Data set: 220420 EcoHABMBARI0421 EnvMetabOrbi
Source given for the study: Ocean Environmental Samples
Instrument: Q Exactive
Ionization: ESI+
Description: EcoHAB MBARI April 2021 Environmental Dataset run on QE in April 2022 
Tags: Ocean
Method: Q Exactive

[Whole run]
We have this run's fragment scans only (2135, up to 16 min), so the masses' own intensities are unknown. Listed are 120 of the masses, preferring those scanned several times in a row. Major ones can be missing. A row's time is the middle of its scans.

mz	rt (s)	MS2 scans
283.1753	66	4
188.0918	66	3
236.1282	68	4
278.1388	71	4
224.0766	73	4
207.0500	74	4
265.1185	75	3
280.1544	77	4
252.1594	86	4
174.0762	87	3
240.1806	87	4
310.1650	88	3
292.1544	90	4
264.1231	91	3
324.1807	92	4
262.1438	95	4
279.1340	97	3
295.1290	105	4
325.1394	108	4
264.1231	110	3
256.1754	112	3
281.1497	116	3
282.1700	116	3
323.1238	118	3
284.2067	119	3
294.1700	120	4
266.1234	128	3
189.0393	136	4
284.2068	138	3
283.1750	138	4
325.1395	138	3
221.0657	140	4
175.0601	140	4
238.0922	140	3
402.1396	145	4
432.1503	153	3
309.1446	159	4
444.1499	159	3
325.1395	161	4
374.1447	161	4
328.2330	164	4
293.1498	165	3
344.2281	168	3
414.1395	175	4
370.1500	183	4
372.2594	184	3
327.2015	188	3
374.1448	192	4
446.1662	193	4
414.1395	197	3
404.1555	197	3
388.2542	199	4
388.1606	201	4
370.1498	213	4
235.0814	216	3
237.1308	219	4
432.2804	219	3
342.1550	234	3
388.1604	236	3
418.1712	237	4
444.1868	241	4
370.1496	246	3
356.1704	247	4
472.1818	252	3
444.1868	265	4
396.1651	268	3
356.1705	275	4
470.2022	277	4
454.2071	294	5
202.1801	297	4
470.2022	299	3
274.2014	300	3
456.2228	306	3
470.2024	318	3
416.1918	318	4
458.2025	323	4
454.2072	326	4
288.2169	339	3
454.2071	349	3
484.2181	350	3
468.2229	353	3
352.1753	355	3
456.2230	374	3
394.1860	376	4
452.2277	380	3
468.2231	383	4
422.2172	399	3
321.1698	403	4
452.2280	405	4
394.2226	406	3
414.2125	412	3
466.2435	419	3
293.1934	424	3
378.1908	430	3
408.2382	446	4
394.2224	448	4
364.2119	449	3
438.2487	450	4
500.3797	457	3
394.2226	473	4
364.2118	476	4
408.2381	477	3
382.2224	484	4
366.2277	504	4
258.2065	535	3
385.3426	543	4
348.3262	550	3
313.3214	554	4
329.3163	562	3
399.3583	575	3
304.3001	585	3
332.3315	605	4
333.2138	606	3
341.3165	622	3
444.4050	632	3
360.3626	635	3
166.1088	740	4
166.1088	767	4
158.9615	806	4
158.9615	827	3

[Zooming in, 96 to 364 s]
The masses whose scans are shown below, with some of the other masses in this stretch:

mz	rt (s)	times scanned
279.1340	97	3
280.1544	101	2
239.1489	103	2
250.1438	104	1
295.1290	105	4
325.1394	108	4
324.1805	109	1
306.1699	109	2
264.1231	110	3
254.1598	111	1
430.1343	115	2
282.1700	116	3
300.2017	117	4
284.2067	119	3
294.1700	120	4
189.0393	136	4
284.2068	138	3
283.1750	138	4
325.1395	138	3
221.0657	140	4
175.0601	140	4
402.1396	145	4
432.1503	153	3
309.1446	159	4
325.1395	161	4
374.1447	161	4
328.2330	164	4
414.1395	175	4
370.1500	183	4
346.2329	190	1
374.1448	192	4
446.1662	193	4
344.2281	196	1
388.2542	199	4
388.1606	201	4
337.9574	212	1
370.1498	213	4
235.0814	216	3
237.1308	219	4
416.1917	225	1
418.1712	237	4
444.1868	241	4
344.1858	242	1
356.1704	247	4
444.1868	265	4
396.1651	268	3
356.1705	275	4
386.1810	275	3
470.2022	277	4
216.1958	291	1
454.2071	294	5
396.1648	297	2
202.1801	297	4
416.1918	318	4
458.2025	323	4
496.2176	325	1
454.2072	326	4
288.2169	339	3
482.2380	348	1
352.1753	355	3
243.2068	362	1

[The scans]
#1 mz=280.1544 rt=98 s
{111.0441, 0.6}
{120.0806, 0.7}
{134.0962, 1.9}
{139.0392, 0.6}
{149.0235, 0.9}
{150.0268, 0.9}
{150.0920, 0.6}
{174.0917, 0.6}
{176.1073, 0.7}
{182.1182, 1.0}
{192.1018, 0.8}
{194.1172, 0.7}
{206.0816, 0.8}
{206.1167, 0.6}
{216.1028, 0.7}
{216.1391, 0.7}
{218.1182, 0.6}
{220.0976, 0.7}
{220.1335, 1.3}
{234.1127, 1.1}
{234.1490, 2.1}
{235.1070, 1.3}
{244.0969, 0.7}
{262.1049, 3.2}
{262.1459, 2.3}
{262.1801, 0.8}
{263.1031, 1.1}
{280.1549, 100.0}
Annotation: Composition C15H22NO4+; not identified further.
Peak formulas, by exact mass: 280.1549 precursor | 234.1490 C14H20NO2+ (loss of CH2O2) | 234.1127 C13H16NO3+ (loss of C2H6O) | 220.1335 C13H18NO2+ (loss of C2H4O2) | 220.0976 C12H14NO3+ (loss of C3H8O) | 218.1182 C13H16NO2+ (loss of C2H6O2) | 216.1391 C14H18NO+ (loss of CH2O2 + H2O) | 216.1028 C13H14NO2+ | 206.0816 C11H12NO3+ (loss of C4H10O) | 194.1172 C11H16NO2+ (loss of C4H6O2) | 192.1018 C11H14NO2+ (loss of C4H8O2) | 182.1182 C10H16NO2+ (loss of C5H6O2) | 176.1073 C11H14NO+ (loss of C4H8O3) | 174.0917 C11H12NO+ (loss of C4H10O3) | 150.0920 C9H12NO+ (loss of C6H10O3) | 149.0235 C8H5O3+ (loss of C7H17NO) | 139.0392 C7H7O3+ (loss of C8H15NO) | 134.0962 C9H12N+ (loss of C6H10O4) | 120.0806 C8H10N+ (loss of C7H12O4) | 111.0441 C6H7O2+ (loss of C9H15NO2)

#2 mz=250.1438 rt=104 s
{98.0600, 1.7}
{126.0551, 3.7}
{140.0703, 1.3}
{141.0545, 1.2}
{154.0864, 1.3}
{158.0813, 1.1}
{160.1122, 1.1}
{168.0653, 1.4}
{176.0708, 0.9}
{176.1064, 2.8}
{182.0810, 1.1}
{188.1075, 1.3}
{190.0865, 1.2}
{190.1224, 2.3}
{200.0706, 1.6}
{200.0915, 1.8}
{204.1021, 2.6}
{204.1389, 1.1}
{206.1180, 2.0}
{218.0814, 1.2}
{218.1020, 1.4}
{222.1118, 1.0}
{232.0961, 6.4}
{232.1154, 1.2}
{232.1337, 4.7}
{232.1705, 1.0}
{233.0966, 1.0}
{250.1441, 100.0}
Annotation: Composition C14H20NO3+; not identified further.
Peak formulas, by exact mass: 250.1441 precursor | 232.1337 C14H18NO2+ (loss of H2O) | 222.1118 C12H16NO3+ (loss of C2H4) | 206.1180 C12H16NO2+ (loss of C2H4O) | 204.1389 C13H18NO+ (loss of CH2O2) | 204.1021 C12H14NO2+ (loss of C2H6O) | 190.1224 C12H16NO+ (loss of C2H4O2) | 190.0865 C11H12NO2+ (loss of C3H8O) | 188.1075 C12H14NO+ (loss of C2H6O2) | 182.0810 C9H12NO3+ (loss of C5H8) | 176.1064 C11H14NO+ (loss of C3H6O2) | 176.0708 C10H10NO2+ (loss of C4H10O) | 168.0653 C8H10NO3+ (loss of C6H10) | 160.1122 C11H14N+ (loss of C3H6O3) | 158.0813 C7H12NO3+ (loss of C7H8) | 154.0864 C8H12NO2+ (loss of C6H8O) | 141.0545 C7H9O3+ (loss of C7H11N) | 140.0703 C7H10NO2+ (loss of C7H10O) | 126.0551 C6H8NO2+ (loss of C8H12O) | 98.0600 C5H8NO+ (loss of C9H12O2)

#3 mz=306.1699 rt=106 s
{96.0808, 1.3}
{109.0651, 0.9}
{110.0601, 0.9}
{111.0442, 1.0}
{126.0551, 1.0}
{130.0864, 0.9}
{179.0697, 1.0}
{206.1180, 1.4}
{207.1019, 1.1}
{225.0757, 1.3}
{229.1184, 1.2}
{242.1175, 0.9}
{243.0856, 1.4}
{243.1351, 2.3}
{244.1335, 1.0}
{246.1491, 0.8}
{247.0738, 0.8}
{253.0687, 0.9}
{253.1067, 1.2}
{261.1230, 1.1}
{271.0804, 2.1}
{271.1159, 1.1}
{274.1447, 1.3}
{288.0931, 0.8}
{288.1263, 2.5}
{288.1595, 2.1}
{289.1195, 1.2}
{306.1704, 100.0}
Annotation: Ion formula probably C17H24NO4+.
Peak formulas, by exact mass: 306.1704 precursor | 288.1595 C17H22NO3+ (loss of H2O) | 274.1447 C16H20NO3+ (loss of CH4O) | 246.1491 C15H20NO2+ (loss of C2H4O2) | 244.1335 C15H18NO2+ (loss of C2H6O2) | 242.1175 C15H16NO2+ | 207.1019 C12H15O3+ (loss of C5H9NO) | 206.1180 C12H16NO2+ (loss of C5H8O2) | 179.0697 C10H11O3+ (loss of C7H13NO) | 130.0864 C6H12NO2+ (loss of C11H12O2) | 126.0551 C6H8NO2+ (loss of C11H16O2) | 111.0442 C6H7O2+ (loss of C11H17NO2) | 110.0601 C6H8NO+ (loss of C11H16O3) | 109.0651 C7H9O+ (loss of C10H15NO3) | 96.0808 C6H10N+

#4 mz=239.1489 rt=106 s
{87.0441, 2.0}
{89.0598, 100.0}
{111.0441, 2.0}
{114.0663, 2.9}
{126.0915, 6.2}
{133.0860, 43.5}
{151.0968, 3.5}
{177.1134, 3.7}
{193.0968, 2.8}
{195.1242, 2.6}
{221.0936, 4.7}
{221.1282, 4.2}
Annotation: Likely pentaethylene glycol, OCCOCCOCCOCCOCCO (C10H22O6, [M+H]+).
Peak formulas, by exact mass: 133.0860 C6H13O3+ (loss of C4H10O3) | 89.0598 C4H9O2+ (loss of C6H14O4)
Candidates for C10H22O6 [M+H]+, with the chance of each: pentaethylene glycol, OCCOCCOCCOCCOCCO, p=83% | other, p=17%

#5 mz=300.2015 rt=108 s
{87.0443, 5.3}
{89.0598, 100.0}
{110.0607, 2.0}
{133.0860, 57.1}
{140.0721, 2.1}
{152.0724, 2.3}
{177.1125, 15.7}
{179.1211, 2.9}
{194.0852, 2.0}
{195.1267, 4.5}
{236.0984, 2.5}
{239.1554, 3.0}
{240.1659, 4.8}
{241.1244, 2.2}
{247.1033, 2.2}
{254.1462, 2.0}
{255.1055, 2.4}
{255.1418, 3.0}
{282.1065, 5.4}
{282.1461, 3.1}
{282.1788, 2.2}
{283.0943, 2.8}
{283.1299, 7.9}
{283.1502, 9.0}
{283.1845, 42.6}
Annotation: Ion formula probably C12H30NO7+. This ion alone may not settle the call.
Peak formulas, by exact mass: 133.0860 C6H13O3+ | 89.0598 C4H9O2+ | 87.0443 C4H7O2+

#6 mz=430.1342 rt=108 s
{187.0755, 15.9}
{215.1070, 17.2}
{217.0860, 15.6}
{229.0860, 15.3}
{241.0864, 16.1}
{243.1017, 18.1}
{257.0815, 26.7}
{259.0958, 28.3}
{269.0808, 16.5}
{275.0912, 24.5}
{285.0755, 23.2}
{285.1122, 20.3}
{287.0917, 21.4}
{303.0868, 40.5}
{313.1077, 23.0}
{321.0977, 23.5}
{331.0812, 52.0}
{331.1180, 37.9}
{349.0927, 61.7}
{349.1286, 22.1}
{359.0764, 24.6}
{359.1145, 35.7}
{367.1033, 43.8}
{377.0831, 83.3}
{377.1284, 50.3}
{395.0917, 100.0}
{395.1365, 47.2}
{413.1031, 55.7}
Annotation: Likely formula C18H20O11 ([M+NH4]+, ion C18H24NO11+).
Peak formulas, by exact mass: 367.1033 C17H19O9+ (loss of CH5NO2) | 359.0764 C18H15O8+ | 349.0927 C17H17O8+ | 331.0812 C17H15O7+ | 321.0977 C16H17O7+ (loss of C2H7NO4) | 303.0868 C16H15O6+ | 287.0917 C16H15O5+ | 285.1122 C17H17O4+ | 285.0755 C16H13O5+ | 275.0912 C15H15O5+ (loss of C3H9NO6) | 269.0808 C16H13O4+ | 259.0958 C15H15O4+ (loss of C3H9NO7) | 257.0815 C15H13O4+ | 243.1017 C15H15O3+ (loss of C3H9NO8) | 241.0864 C15H13O3+ | 229.0860 C14H13O3+ | 217.0860 C13H13O3+ | 215.1070 C14H15O2+ | 187.0755 C12H11O2+

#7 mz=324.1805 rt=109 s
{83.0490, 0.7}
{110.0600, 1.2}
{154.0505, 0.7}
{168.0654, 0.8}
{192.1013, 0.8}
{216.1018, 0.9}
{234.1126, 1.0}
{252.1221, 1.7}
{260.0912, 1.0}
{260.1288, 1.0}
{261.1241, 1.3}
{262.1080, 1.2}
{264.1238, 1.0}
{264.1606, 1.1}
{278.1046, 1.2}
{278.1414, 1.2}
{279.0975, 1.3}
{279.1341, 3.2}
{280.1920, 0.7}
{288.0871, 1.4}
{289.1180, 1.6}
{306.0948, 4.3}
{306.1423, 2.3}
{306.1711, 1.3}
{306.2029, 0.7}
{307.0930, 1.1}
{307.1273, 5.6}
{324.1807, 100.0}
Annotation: Ion formula probably C17H26NO5+. This ion alone may not settle the call.

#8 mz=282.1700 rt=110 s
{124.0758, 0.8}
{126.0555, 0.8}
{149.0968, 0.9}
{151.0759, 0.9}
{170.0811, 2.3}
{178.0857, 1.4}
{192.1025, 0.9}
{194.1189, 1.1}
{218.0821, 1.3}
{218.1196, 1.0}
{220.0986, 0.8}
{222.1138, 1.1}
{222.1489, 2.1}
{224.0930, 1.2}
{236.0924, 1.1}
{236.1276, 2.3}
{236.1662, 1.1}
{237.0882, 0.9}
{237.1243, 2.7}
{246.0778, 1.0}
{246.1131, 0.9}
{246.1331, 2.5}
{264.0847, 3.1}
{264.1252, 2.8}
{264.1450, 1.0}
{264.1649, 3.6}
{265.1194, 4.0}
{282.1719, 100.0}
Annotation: Likely formula C15H23NO4 ([M+H]+, ion C15H24NO4+).

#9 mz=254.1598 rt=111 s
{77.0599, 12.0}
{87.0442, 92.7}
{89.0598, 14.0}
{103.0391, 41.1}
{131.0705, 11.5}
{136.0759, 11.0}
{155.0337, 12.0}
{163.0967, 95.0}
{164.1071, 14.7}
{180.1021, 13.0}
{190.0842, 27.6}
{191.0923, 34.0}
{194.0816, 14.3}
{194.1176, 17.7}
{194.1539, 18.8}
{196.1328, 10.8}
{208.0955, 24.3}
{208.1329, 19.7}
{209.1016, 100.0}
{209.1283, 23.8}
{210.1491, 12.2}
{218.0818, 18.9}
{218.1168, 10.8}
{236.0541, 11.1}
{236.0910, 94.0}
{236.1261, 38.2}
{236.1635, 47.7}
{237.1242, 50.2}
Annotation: Likely formula C10H20O6 ([M+NH4]+, ion C10H24NO6+).
Peak formulas, by exact mass: 209.1016 C8H17O6+ (loss of C2H7N) | 191.0923 C8H15O5+ | 164.1071 C10H14NO+ | 163.0967 C7H15O4+ (loss of C3H9NO2) | 131.0705 C6H11O3+ | 103.0391 C4H7O3+ | 89.0598 C4H9O2+ (loss of C6H15NO4) | 87.0442 C4H7O2+ | 77.0599 C3H9O2+ (loss of C7H15NO4)

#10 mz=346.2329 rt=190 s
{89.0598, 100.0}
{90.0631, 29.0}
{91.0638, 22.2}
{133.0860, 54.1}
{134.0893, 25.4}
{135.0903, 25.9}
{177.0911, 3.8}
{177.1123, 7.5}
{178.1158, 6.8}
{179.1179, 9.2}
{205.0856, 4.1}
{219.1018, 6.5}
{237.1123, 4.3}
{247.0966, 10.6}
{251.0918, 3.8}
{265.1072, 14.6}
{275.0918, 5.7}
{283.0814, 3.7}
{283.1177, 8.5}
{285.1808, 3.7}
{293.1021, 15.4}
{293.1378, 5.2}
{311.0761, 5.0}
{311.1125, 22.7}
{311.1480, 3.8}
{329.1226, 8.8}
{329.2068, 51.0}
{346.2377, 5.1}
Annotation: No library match. Candidate ion formulas, none certain: C16H32N3O5+, score 0.71. The first would be C16H31N3O5 as [M+H]+. Assuming C16H32N3O5+: fragment formulas: 329.2068 C16H29N2O5+, 179.1179 C10H15N2O+, 177.1123 C8H17O4+, 133.0860 C6H13O3+, 89.0598 C4H9O2+. Neutral losses: NH3 to 329.2068.

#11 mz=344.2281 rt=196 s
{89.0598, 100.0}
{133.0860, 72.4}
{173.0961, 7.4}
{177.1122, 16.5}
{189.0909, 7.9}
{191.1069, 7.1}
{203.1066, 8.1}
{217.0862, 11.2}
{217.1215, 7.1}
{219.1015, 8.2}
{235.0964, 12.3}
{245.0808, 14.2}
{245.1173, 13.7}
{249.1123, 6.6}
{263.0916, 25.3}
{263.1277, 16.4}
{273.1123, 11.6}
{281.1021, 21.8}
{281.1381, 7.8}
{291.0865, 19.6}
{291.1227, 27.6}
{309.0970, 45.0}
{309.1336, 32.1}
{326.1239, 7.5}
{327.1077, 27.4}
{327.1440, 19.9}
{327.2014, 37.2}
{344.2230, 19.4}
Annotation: [M+NH4]+ of C14H30O8; probably heptaethylene glycol, OCCOCCOCCOCCOCCOCCOCCO or a near isomer.

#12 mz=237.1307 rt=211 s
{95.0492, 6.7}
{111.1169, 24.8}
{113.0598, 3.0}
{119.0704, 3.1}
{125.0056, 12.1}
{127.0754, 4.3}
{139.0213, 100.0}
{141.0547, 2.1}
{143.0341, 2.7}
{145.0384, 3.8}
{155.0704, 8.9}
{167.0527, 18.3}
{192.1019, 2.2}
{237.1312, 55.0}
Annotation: Ion formula probably C14H21OS+.
Peak formulas, by exact mass: 237.1312 precursor | 167.0527 C9H11OS+ (loss of C5H10) | 139.0213 C7H7OS+ (loss of C7H14) | 125.0056 C6H5OS+ (loss of C8H16) | 111.1169 C8H15+ (loss of C6H6OS) | 95.0492 C6H7O+ (loss of C8H14S)

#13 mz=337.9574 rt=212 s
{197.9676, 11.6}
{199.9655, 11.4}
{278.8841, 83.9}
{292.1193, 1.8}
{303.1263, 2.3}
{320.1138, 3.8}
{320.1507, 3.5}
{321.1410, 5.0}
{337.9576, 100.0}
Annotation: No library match. Candidate ion formulas, none certain: C14H10BrClNO2+, score 0.58. The first would be C14H9BrClNO2 as [M+H]+. Neutral losses: C3H9N to 278.8841.

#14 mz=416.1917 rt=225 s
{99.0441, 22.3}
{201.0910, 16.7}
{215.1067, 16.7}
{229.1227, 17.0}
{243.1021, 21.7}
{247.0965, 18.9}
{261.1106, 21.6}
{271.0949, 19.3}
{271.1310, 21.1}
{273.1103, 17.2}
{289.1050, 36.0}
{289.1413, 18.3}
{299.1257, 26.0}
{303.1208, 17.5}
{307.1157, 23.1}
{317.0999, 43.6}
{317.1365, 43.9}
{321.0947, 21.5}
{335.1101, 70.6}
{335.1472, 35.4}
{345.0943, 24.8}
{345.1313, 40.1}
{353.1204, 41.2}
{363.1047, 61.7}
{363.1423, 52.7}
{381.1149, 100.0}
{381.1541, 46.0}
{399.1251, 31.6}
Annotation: Ion formula probably C19H30NO9+. This ion alone may not settle the call.

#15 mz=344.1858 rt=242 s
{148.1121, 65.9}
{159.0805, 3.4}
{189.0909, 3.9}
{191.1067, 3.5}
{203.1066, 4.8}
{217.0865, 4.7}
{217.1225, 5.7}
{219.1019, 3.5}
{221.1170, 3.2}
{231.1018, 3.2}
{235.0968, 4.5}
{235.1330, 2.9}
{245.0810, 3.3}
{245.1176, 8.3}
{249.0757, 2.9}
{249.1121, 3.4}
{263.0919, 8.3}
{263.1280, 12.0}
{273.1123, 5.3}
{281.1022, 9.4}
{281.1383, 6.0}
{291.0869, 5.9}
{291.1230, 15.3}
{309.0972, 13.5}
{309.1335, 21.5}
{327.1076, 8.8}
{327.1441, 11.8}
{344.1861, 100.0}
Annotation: Ion formula probably C20H26NO4+.

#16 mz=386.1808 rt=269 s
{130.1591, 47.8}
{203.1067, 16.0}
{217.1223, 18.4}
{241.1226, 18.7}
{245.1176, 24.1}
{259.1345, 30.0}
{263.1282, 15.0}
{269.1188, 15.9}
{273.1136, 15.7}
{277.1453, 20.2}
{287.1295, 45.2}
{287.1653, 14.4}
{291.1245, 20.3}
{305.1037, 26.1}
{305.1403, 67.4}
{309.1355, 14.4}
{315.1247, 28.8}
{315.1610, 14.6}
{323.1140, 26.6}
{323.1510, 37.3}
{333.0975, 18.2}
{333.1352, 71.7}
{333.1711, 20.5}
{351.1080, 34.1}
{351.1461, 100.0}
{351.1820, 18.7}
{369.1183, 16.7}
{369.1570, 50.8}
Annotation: Composition C18H28NO8+; not identified further. A better scan would help confirm this.

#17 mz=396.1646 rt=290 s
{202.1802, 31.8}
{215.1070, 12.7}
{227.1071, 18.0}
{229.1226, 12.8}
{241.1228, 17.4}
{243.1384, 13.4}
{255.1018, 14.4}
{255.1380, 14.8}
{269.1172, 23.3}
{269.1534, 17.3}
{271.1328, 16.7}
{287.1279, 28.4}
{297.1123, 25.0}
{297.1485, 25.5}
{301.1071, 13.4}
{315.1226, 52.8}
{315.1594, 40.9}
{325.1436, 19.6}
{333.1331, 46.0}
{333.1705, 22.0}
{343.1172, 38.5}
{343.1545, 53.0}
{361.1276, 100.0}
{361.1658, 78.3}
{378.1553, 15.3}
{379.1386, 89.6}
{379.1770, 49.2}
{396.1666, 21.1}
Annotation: Likely formula C19H22O8 ([M+NH4]+, ion C19H26NO8+).
Peak formulas, by exact mass: 396.1666 precursor | 379.1386 C19H23O8+ (loss of NH3) | 378.1553 C19H24NO7+ (loss of H2O) | 361.1276 C19H21O7+ (loss of H2O + NH3) | 343.1172 C19H19O6+ (loss of 2 H2O + NH3) | 333.1331 C18H21O6+ (loss of CH5NO2) | 315.1226 C18H19O5+ | 301.1071 C17H17O5+ | 297.1123 C18H17O4+ | 287.1279 C17H19O4+ (loss of C2H7NO4) | 271.1328 C17H19O3+ (loss of C2H7NO5) | 269.1534 C18H21O2+ (loss of CH5NO6) | 269.1172 C17H17O3+ | 255.1380 C17H19O2+ (loss of C2H7NO6) | 255.1018 C16H15O3+ | 243.1384 C16H19O2+ (loss of C3H7NO6) | 241.1228 C16H17O2+ (loss of C3H9NO6) | 229.1226 C15H17O2+ (loss of C4H9NO6) | 227.1071 C15H15O2+ (loss of C4H11NO6) | 215.1070 C14H15O2+ (loss of C5H11NO6)

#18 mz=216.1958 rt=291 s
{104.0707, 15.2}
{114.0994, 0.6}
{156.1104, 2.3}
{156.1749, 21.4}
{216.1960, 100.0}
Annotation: Likely formula C12H25NO2 ([M+H]+, ion C12H26NO2+).
Peak formulas, by exact mass: 216.1960 precursor | 156.1749 C10H22N+ (loss of C2H4O2) | 104.0707 C4H10NO2+ (loss of C8H16)

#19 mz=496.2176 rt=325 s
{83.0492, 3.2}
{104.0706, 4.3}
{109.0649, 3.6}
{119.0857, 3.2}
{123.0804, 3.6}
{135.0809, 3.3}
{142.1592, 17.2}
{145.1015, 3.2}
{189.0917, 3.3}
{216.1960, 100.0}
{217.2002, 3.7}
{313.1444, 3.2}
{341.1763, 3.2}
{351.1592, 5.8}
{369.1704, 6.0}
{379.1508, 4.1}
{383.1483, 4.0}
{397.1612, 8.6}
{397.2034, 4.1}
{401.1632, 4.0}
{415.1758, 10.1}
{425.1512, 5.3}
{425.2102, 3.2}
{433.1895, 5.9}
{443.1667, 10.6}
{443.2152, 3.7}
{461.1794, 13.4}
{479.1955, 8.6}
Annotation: Ion formula probably C24H34NO10+.
Peak formulas, by exact mass: 461.1794 C24H29O9+ (loss of H2O + NH3) | 415.1758 C23H27O7+ | 369.1704 C22H25O5+ | 351.1592 C22H23O4+ | 216.1960 C12H26NO2+

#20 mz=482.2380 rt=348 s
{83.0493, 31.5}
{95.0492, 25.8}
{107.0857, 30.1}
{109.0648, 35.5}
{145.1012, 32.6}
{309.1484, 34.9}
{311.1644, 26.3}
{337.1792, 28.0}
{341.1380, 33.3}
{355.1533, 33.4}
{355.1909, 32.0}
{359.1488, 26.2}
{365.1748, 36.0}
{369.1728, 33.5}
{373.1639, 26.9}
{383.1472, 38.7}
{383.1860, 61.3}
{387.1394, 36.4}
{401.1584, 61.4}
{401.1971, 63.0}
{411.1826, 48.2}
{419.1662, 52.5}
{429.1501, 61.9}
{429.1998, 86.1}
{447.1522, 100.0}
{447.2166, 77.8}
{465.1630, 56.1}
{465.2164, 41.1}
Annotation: Composition C24H36NO9+; not identified further. A better scan would help confirm this.
Peak formulas, by exact mass: 429.1998 C20H31NO9+• | 401.1971 C23H29O6+ | 383.1860 C23H27O5+ | 373.1639 C21H25O6+ | 365.1748 C23H25O4+ | 355.1909 C22H27O4+ | 355.1533 C21H23O5+ | 337.1792 C22H25O3+ | 145.1012 C11H13+ | 109.0648 C7H9O+ | 107.0857 C8H11+ | 95.0492 C6H7O+ | 83.0493 C5H7O+

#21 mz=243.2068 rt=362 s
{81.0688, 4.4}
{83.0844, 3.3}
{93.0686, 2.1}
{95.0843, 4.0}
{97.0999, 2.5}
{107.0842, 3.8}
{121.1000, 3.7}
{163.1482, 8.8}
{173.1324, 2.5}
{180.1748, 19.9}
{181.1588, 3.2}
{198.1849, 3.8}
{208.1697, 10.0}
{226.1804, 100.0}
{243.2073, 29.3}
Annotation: Likely formula C13H26N2O2 ([M+H]+, ion C13H27N2O2+).
Peak formulas, by exact mass: 243.2073 precursor | 226.1804 C13H24NO2+ (loss of NH3) | 208.1697 C13H22NO+ (loss of H2O + NH3) | 180.1748 C12H22N+ (loss of CH5NO2) | 163.1482 C12H19+
Candidates for C13H26N2O2 [M+H]+, with the chance of each: tridecanediamide, NC(=O)CCCCCCCCCCCC(N)=O, p=39% | other, p=61%

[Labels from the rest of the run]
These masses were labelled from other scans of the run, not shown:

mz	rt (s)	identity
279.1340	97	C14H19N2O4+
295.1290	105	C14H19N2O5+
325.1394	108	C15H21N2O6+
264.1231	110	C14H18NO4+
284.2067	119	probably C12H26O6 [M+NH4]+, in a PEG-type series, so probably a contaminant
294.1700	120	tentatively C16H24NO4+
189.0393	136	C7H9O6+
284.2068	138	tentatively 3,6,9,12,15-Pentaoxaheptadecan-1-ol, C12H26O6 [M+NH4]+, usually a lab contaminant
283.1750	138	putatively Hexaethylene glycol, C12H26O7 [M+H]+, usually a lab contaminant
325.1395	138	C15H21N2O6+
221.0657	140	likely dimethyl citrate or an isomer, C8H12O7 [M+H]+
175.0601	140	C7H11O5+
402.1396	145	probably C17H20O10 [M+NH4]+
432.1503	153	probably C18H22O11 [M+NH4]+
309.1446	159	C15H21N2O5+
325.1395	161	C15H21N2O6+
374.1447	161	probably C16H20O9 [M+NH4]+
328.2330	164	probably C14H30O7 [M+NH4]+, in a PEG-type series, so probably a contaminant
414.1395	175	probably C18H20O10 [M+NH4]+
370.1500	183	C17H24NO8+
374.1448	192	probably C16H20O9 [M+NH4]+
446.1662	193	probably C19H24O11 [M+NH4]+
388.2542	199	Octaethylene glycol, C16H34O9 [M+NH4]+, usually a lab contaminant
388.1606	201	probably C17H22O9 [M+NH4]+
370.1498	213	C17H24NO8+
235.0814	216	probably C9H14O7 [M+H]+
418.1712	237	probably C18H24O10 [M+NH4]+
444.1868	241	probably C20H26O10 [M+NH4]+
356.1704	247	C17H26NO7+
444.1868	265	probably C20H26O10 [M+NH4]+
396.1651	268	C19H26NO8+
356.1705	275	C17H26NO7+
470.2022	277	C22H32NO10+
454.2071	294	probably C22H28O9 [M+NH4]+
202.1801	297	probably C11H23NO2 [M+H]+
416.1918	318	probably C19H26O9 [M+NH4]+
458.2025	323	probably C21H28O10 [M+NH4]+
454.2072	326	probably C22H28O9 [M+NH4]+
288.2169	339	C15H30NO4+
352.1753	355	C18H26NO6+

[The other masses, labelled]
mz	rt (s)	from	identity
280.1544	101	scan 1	C15H22NO4+
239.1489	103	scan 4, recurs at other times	likely pentaethylene glycol, C10H22O6 [M+H]+, usually a lab contaminant (perhaps background, or a peak's tail)
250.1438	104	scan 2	C14H20NO3+
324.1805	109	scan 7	tentatively C17H26NO5+
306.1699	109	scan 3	tentatively C17H24NO4+
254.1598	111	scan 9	probably C10H20O6 [M+NH4]+
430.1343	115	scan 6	probably C18H20O11 [M+NH4]+
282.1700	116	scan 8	probably C15H23NO4 [M+H]+
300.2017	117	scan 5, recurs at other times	tentatively C12H30NO7+ (perhaps background, or a peak's tail)
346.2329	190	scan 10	unlabelled
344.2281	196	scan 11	likely heptaethylene glycol or an isomer, C14H30O8 [M+NH4]+, usually a lab contaminant
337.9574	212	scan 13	unlabelled
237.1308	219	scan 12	tentatively C14H21OS+
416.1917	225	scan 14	tentatively C19H30NO9+
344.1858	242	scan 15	tentatively C20H26NO4+
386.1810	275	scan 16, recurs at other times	probably C18H28NO8+ (perhaps background, or a peak's tail)
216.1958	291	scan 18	probably C12H25NO2 [M+H]+
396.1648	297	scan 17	probably C19H22O8 [M+NH4]+
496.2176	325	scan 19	tentatively C24H34NO10+
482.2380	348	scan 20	probably C24H36NO9+
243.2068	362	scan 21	probably C13H26N2O2 [M+H]+